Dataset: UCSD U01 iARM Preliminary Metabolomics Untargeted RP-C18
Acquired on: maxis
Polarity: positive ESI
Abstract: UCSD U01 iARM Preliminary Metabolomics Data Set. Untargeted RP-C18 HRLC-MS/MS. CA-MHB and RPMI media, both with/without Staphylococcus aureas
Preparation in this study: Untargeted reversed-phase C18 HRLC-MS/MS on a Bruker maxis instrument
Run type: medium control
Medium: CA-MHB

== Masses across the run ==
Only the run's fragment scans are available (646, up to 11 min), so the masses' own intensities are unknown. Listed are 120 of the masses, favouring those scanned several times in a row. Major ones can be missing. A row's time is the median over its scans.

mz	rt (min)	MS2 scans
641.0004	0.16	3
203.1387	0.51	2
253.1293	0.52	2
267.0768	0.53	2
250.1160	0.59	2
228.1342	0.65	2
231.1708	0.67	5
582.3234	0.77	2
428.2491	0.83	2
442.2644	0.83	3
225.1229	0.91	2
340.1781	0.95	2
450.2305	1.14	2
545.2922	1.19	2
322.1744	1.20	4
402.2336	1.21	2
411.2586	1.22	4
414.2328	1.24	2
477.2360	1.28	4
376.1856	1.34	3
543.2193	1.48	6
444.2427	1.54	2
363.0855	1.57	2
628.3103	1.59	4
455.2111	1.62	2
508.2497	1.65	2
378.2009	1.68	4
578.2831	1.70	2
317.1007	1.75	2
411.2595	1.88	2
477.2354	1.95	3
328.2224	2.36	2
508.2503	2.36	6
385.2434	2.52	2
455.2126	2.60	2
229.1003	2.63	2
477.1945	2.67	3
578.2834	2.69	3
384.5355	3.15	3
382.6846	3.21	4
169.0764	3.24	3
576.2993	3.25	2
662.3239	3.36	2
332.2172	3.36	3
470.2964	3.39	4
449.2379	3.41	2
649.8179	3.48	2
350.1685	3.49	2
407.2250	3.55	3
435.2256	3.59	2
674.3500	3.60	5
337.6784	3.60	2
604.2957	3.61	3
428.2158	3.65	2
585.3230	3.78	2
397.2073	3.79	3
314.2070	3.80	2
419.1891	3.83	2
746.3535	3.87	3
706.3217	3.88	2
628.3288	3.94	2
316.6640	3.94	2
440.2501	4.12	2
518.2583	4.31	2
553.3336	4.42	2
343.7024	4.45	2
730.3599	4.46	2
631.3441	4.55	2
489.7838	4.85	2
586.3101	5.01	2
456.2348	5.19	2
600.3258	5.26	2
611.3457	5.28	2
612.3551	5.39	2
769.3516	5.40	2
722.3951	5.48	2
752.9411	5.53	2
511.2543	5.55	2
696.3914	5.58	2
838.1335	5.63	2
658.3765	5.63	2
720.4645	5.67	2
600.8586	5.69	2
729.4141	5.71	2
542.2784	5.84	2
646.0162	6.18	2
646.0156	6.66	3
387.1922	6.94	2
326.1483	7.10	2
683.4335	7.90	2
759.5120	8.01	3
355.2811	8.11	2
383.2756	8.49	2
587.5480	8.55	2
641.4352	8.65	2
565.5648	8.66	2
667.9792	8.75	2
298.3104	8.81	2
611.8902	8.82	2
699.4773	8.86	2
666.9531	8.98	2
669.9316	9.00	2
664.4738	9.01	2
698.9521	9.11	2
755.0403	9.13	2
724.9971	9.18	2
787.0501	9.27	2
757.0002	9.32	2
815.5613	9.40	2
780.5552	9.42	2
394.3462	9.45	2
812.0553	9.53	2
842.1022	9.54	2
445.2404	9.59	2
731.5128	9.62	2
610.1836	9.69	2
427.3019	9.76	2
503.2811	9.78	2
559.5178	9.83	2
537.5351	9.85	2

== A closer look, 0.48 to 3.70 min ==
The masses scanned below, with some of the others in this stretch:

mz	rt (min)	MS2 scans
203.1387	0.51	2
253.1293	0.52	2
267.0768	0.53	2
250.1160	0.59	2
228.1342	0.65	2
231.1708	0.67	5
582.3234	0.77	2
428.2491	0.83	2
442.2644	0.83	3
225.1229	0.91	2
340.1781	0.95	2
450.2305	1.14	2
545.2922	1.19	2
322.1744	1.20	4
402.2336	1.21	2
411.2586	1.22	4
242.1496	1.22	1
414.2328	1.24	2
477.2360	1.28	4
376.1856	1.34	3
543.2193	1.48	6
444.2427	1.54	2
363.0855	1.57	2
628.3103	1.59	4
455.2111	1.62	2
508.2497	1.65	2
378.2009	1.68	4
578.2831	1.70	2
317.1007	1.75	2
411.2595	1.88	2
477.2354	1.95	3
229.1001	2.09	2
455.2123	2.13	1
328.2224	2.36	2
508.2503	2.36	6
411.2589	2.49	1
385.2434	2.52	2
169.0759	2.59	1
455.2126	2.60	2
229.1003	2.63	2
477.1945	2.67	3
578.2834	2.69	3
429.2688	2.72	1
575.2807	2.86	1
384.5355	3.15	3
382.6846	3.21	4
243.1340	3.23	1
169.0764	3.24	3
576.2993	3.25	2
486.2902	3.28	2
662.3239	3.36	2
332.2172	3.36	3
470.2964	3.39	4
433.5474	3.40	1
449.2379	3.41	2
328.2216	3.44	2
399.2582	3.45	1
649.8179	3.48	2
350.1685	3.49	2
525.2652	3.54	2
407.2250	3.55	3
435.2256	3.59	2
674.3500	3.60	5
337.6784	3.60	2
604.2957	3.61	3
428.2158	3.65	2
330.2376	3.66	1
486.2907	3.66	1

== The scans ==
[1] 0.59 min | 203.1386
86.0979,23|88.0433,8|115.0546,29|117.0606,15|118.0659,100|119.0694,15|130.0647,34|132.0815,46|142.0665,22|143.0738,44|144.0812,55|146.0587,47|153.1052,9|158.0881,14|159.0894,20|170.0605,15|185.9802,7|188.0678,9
Fragments: 132.0815 C9H10N+, 118.0659 C8H8N+, 86.0979 C5H12N+. [M+H]+ of C9H18N2O3; a weak lead is Ala-Leu, CC(C)CC(NC(=O)C(C)N)C(=O)O or something close to it. Some main peaks are unassigned, so the spectrum may be mixed.

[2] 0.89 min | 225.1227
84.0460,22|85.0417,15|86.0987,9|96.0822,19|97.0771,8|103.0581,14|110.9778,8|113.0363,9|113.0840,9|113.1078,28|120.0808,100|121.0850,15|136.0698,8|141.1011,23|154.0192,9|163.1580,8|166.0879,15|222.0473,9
Fragment formulas: 120.0808 C8H10N+, 113.1078 C6H13N2+. Best ion formula, uncertain: C11H17N2O3+. (p = 0.68). Likely class: Carboxylic acids and derivatives.
Possible structures for C11H13NO3 [M+NH4]+ (probability): N-acetylphenylalanine, CC(=O)NC(Cc1ccccc1)C(=O)O (11%); none of these (89%)

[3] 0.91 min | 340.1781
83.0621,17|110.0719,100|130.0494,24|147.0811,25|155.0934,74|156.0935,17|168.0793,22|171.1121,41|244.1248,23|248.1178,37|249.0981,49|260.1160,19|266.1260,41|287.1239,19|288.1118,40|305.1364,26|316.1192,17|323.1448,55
Reads as metal adduct ion. (p = 0.62)

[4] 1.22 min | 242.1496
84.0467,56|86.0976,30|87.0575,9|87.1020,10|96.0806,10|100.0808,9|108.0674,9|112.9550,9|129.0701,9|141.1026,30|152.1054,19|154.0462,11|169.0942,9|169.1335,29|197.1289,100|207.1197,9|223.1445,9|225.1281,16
Fragment formulas: 197.1289 C10H17N2O2+, 169.1335 C9H17N2O+, 141.1026 C7H13N2O+, 108.0674 C3H10NO3+, 96.0806 C6H10N+, 86.0976 C5H12N+. Best ion formula, uncertain: C11H20N3O3+. (p = 0.58).
Possible structures for C11H19N3O3 [M+H]+ (probability): CC(C)CC1NC(=O)C(CCC(N)=O)NC1=O (31%); CCCCC(NC(=O)C1CCC(=O)N1)C(N)=O (3%); CC(C)CC(NC(=O)C1CCC(=O)N1)C(N)=O (3%); none of these (63%)

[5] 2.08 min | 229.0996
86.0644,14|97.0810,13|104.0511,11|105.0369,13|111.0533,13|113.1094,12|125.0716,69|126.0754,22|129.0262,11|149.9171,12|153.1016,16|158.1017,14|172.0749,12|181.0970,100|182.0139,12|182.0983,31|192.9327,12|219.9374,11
Assigned product ions: 181.0970 C9H13N2O2+, 158.1017 C8H16NS+, 153.1016 C8H13N2O+, 125.0716 C6H9N2O+. Best ion formula, uncertain: C10H17N2O2S+. (p = 0.58).
Possible structures for C10H16N2O2S [M+H]+ (probability): cyclo(methionylpropyl), CSCCC1NC(=O)C2CCCN2C1=O (38%); none of these (62%)

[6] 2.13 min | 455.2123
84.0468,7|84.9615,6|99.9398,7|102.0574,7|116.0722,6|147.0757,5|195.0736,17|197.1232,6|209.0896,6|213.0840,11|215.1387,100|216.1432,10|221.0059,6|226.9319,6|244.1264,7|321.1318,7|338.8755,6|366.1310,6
C20H31N4O8+; most likely C20H30N4O8 as [M+H]+. No structure assigned. This scan alone may not settle the call. (p = 0.86).
Possible structures for C20H30N4O8 [M+H]+ (probability): CC(C)C(NC(=O)C1CCCN1C(=O)C(CCC(=O)O)NC(=O)C1CCC(=O)N1)C(=O)O (in silico) (13%); none of these (87%)

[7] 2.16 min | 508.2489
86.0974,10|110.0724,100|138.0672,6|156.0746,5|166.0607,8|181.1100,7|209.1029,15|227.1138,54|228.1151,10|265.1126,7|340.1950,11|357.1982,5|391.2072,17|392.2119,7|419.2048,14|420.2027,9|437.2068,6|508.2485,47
C22H34N7O7+; most likely C22H33N7O7 as [M+H]+. No structure assigned. (p = 0.90). Likely class: Polypeptides.
Possible structures for C22H33N7O7 [M+H]+ (probability): CC(C)CC(NC(=O)CNC(=O)C1CCC(=O)N1)C(=O)NC(Cc1cnc[nH]1)C(=O)NC(C)C(=O)O (in silico) (7%); CCC(C)C(NC(=O)CNC(=O)C1CCC(=O)N1)C(=O)NC(Cc1cnc[nH]1)C(=O)NC(C)C(=O)O (in silico) (5%); none of these (88%)

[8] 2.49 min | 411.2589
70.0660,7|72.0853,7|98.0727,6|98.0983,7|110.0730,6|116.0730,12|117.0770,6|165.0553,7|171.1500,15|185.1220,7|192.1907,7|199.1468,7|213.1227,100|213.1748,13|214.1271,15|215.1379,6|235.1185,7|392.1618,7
[M+H]+ of C20H34N4O5; a weak lead is CC(C)C(N)C(=O)NC(C(=O)N1CCCC1C(=O)N1CCCC1C(=O)O)C(C)C or something close to it. This scan alone may not settle the call. (p = 0.61)

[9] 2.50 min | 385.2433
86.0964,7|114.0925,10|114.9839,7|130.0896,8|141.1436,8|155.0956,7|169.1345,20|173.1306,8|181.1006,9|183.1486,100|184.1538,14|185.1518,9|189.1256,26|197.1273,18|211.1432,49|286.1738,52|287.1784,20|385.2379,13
C18H33N4O5+; most likely C18H32N4O5 as [M+H]+. No structure assigned. (p = 0.93). Likely class: Polypeptides. This scan alone may not settle the call.
Possible structures for C18H32N4O5 [M+H]+ (probability): CC(C)CC(NC(=O)C1CCCN1C(=O)C(N)C(C)C)C(=O)NCC(=O)O (in silico) (14%); CCC(C)C(NC(=O)C1CCCN1C(=O)C(N)C(C)C)C(=O)NCC(=O)O (in silico) (4%); none of these (82%)

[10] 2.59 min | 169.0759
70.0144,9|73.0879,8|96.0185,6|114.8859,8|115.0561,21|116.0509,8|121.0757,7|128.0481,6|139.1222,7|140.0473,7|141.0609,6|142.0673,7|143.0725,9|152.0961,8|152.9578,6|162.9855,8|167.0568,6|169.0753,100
Assigned ions: 142.0673 C10H8N+, 128.0481 C9H6N+, 116.0509 C8H6N+, 115.0561 C9H7+. Best ion formula, uncertain: C11H9N2+.

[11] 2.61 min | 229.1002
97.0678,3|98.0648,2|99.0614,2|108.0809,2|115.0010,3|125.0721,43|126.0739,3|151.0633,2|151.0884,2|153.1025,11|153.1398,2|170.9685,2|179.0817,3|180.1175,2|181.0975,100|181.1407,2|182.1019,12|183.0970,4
Assigned product ions: 181.0975 C9H13N2O2+, 153.1025 C8H13N2O+, 125.0721 C6H9N2O+. [M+H]+ of C10H16N2O2S; a weak lead is cyclo(methionylpropyl), CSCCC1NC(=O)C2CCCN2C1=O or something close to it. (p = 0.57)

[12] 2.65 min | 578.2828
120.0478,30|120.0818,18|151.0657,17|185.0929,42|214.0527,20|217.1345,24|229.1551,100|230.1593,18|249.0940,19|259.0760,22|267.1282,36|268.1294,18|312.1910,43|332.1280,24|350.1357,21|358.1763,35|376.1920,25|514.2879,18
C24H44N5O9S+; most likely C24H43N5O9S as [M+H]+. No structure assigned. This scan alone may not settle the call. (p = 0.81)

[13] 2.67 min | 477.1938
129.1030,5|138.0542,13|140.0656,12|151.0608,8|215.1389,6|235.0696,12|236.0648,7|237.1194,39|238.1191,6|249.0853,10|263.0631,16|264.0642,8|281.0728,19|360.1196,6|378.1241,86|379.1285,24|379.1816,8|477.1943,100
C20H30N4NaO8+; most likely C20H30N4O8 as [M+Na]+. No structure assigned. (p = 0.88). Likely class: Polypeptides. This scan alone may not settle the call.
Possible structures for C20H30N4O8 [M+Na]+ (probability): CC(C)C(NC(=O)C1CCCN1C(=O)C(CCC(=O)O)NC(=O)C1CCC(=O)N1)C(=O)O (in silico) (17%); none of these (83%)

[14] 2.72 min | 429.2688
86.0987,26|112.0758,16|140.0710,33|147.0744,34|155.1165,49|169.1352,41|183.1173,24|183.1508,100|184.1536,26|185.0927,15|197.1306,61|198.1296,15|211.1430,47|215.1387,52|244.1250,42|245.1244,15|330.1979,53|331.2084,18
The ion is C20H37N4O6+. (p = 0.93) Likely class: Polypeptides. This scan alone may not settle the call.

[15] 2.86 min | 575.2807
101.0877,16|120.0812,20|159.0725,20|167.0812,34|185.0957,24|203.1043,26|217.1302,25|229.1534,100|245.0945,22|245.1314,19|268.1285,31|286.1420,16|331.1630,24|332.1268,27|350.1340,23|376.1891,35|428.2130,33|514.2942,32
C27H39N6O8+; most likely C27H38N6O8 as [M+H]+. No structure assigned. (p = 0.85). Likely class: Polypeptides. This scan alone may not settle the call.
Possible structures for C27H38N6O8 [M+H]+ (probability): NC(=O)CCC(NC(=O)C1CCCN1C(=O)C1CCCN1C(=O)C(N)Cc1ccccc1)C(=O)NC(CO)C(=O)O (46%); none of these (54%)

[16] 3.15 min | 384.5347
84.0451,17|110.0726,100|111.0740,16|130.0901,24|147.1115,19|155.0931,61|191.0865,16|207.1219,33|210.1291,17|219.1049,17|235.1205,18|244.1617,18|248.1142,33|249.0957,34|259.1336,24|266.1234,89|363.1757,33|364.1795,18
By mass alone: 84.0451 C4H6NO+. Often a marker: 84.0451 (glutamate or glutamine fragment); isomers are possible.

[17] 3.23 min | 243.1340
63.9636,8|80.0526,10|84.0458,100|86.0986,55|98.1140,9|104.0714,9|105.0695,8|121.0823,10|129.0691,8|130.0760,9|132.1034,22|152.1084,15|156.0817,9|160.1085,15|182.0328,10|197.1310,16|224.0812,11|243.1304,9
Peaks explained: 86.0986 C5H12N+, 84.0458 C4H6NO+. Best ion formula, uncertain: C11H19N2O4+. (p = 0.61). Likely class: Carboxylic acids and derivatives.
Possible structures for C11H18N2O4 [M+H]+ (probability): Pyroglutamylleucine, CC(C)CC(NC(=O)C1CCC(=O)N1)C(=O)O (15%); none of these (85%)

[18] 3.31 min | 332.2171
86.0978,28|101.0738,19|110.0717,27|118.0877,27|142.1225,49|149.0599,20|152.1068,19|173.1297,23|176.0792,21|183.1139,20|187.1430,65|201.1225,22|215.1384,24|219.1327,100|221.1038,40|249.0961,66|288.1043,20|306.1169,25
C15H30N3O5+; most likely C15H29N3O5 as [M+H]+. No structure assigned. This scan alone may not settle the call. (p = 0.92).
Possible structures for C15H29N3O5 [M+H]+ (probability): Leu-Thr-Val, CC(C)CC(N)C(=O)NC(C(=O)NC(C(=O)O)C(C)C)C(C)O (7%); Ile-Thr-Val, CCC(C)C(N)C(=O)NC(C(=O)NC(C(=O)O)C(C)C)C(C)O (4%); none of these (89%)

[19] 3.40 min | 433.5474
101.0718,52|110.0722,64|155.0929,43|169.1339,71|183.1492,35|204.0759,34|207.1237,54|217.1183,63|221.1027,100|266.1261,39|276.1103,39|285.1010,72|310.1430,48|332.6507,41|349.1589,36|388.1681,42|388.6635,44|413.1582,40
By mass alone: 101.0718 C4H9N2O+.

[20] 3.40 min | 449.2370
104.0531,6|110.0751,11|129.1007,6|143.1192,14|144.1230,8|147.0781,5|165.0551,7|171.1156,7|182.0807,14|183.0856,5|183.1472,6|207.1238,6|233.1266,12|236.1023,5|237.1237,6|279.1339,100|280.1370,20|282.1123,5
C22H33N4O6+; most likely C22H32N4O6 as [M+H]+. No structure assigned. (p = 0.88). Likely class: Polypeptides. This scan alone may not settle the call.
Possible structures for C22H32N4O6 [M+H]+ (probability): CCC(C)C(NC(=O)CN)C(=O)N1CCCC1C(=O)NC(Cc1ccc(O)cc1)C(=O)O (in silico) (14%); none of these (86%)

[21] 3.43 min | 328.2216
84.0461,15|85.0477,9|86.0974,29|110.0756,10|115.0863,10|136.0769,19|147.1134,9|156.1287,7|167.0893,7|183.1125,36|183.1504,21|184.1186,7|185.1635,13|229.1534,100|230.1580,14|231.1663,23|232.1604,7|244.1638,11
Fragments: 229.1534 C11H21N2O3+, 183.1504 C10H19N2O+, 183.1125 C9H15N2O2+, 86.0974 C5H12N+. Best ion formula, uncertain: C16H30N3O4+. (p = 0.61).
Possible structures for C16H29N3O4 [M+H]+ (probability): CCC(C)C(NC(=O)C1CCCN1C(=O)C(N)C(C)C)C(=O)O (37%); Diprotin B, CC(C)CC(NC(=O)C1CCCN1C(=O)C(N)C(C)C)C(=O)O (8%); none of these (55%)

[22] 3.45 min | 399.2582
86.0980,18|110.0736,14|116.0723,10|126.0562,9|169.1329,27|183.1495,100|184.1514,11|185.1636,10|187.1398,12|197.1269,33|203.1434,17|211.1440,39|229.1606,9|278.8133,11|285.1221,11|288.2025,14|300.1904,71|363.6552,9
C19H35N4O5+; most likely C19H34N4O5 as [M+H]+. No structure assigned. (p = 0.88) Likely class: Polypeptides. This scan alone may not settle the call.

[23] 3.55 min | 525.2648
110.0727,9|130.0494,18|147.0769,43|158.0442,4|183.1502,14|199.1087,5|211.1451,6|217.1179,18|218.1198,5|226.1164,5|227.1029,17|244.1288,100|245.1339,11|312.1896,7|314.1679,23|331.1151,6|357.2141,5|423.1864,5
Fragment formulas: 211.1451 C11H19N2O2+, 199.1087 C9H15N2O3+, 183.1502 C10H19N2O+, 147.0769 C5H11N2O3+, 130.0494 C5H8NO3+, 110.0727 C5H8N3+. Best ion formula, uncertain: C23H37N6O8+. (p = 0.53)

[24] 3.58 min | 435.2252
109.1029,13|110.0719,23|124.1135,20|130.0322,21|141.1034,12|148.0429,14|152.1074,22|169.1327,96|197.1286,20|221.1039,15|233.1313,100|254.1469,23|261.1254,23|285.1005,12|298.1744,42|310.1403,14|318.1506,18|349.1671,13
By mass alone: 124.1135 C8H14N+, 109.1029 C8H13+.

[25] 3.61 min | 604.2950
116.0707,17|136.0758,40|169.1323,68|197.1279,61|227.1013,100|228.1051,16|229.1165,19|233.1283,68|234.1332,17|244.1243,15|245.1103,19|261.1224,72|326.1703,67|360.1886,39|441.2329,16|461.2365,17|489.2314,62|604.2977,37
Assigned product ions: 489.2314 C24H33N4O7+, 233.1283 C13H17N2O2+, 136.0758 C8H10NO+. [M+H]+ of C29H41N5O9; probably beta-casochemotide-1, CC(C)C(NC(=O)C1CCCN1C(=O)C(N)Cc1ccc(O)cc1)C(=O)NC(CCC(=O)O)C(=O)N1CCCC1C(=O)O or a near isomer. (p = 0.72) Likely class: Polypeptides.

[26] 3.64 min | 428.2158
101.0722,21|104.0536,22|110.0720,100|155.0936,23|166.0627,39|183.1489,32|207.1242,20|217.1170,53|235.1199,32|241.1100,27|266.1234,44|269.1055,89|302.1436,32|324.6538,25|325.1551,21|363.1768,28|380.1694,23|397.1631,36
By mass alone: 101.0722 C4H9N2O+.

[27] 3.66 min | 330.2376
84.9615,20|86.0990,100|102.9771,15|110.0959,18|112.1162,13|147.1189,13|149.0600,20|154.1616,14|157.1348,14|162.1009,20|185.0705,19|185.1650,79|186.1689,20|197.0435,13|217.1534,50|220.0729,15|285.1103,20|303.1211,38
The ion is C16H32N3O4+. This scan alone may not settle the call. Some main peaks are unassigned, so the spectrum may be mixed.

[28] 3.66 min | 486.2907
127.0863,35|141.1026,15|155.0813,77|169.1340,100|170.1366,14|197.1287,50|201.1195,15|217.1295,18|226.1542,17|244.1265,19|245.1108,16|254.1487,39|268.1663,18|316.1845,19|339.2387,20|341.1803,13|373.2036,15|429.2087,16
Assigned ions: 197.1287 C10H17N2O2+, 169.1340 C9H17N2O+, 155.0813 C7H11N2O2+, 127.0863 C6H11N2O+. C22H40N5O7+; most likely C22H39N5O7 as [M+H]+. No structure assigned. (p = 0.89) Likely class: Polypeptides.

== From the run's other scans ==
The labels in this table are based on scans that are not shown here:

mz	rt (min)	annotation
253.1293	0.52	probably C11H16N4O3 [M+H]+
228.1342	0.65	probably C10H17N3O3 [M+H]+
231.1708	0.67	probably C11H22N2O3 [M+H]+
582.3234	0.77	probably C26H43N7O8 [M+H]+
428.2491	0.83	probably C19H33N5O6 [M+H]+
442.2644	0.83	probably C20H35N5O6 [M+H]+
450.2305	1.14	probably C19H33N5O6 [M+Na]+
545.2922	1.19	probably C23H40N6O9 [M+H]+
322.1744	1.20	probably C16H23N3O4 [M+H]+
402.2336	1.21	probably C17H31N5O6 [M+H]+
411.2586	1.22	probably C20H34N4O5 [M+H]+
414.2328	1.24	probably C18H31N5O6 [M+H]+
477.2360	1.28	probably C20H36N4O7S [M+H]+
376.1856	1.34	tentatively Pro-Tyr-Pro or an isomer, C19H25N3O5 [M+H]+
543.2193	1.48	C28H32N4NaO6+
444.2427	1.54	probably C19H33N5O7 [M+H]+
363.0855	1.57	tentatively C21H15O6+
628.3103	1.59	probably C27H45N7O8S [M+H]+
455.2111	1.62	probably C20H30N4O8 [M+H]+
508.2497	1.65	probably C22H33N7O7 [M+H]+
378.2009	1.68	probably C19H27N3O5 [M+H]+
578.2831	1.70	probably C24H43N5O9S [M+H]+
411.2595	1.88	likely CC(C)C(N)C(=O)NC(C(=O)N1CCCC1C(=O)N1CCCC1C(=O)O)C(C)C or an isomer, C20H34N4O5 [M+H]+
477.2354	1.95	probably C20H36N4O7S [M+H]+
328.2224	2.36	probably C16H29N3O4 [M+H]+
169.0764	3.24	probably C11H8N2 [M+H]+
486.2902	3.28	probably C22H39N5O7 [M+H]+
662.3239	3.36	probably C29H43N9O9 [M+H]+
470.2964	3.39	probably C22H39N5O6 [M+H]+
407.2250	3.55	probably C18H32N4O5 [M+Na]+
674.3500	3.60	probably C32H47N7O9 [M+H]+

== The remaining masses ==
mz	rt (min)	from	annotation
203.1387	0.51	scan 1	tentatively Ala-Leu or an isomer, C9H18N2O3 [M+H]+ (the spectrum may be mixed)
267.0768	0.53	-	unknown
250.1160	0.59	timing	probably [M+Na]+ of the molecule that gives 228.1342 (C10H17N3O3)
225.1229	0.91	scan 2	tentatively C11H17N2O3+
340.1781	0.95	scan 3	probably a metal adduct ion
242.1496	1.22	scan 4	tentatively C11H20N3O3+
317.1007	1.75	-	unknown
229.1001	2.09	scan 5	tentatively C10H17N2O2S+
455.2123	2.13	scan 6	probably C20H30N4O8 [M+H]+
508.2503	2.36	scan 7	probably C22H33N7O7 [M+H]+
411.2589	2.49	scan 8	tentatively CC(C)C(N)C(=O)NC(C(=O)N1CCCC1C(=O)N1CCCC1C(=O)O)C(C)C or an isomer, C20H34N4O5 [M+H]+
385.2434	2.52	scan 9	probably C18H32N4O5 [M+H]+
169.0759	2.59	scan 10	tentatively C11H9N2+
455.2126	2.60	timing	probably [M+H]+ of the molecule that gives 477.1945 (C20H30N4O8)
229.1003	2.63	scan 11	tentatively cyclo(methionylpropyl) or an isomer, C10H16N2O2S [M+H]+
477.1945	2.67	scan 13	probably C20H30N4O8 [M+Na]+
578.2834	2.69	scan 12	probably C24H43N5O9S [M+H]+
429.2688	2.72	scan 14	probably C20H37N4O6+
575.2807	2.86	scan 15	probably C27H38N6O8 [M+H]+
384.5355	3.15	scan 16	unknown
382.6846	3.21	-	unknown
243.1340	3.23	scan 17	tentatively C11H19N2O4+
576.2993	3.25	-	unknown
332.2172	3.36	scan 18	probably C15H29N3O5 [M+H]+
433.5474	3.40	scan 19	unknown
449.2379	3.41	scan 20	probably C22H32N4O6 [M+H]+
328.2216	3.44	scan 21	tentatively C16H30N3O4+
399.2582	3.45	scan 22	probably C19H34N4O5 [M+H]+
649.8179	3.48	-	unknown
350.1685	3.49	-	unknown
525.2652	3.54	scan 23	tentatively C23H37N6O8+
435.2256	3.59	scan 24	unknown
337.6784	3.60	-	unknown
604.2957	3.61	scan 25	likely beta-casochemotide-1 or an isomer, C29H41N5O9 [M+H]+
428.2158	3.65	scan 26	unknown
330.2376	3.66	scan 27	probably C16H32N3O4+ (the spectrum may be mixed)
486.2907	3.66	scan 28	probably C22H39N5O7 [M+H]+

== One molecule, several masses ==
- At 0.65 min, 2 masses probably come from one molecule, C10H17N3O3: 228.1342 [M+H]+ and 250.1160 [M+Na]+.
- At 2.67 min, 2 masses probably come from one molecule, C20H30N4O8: 477.1945 [M+Na]+ and 455.2126 [M+H]+.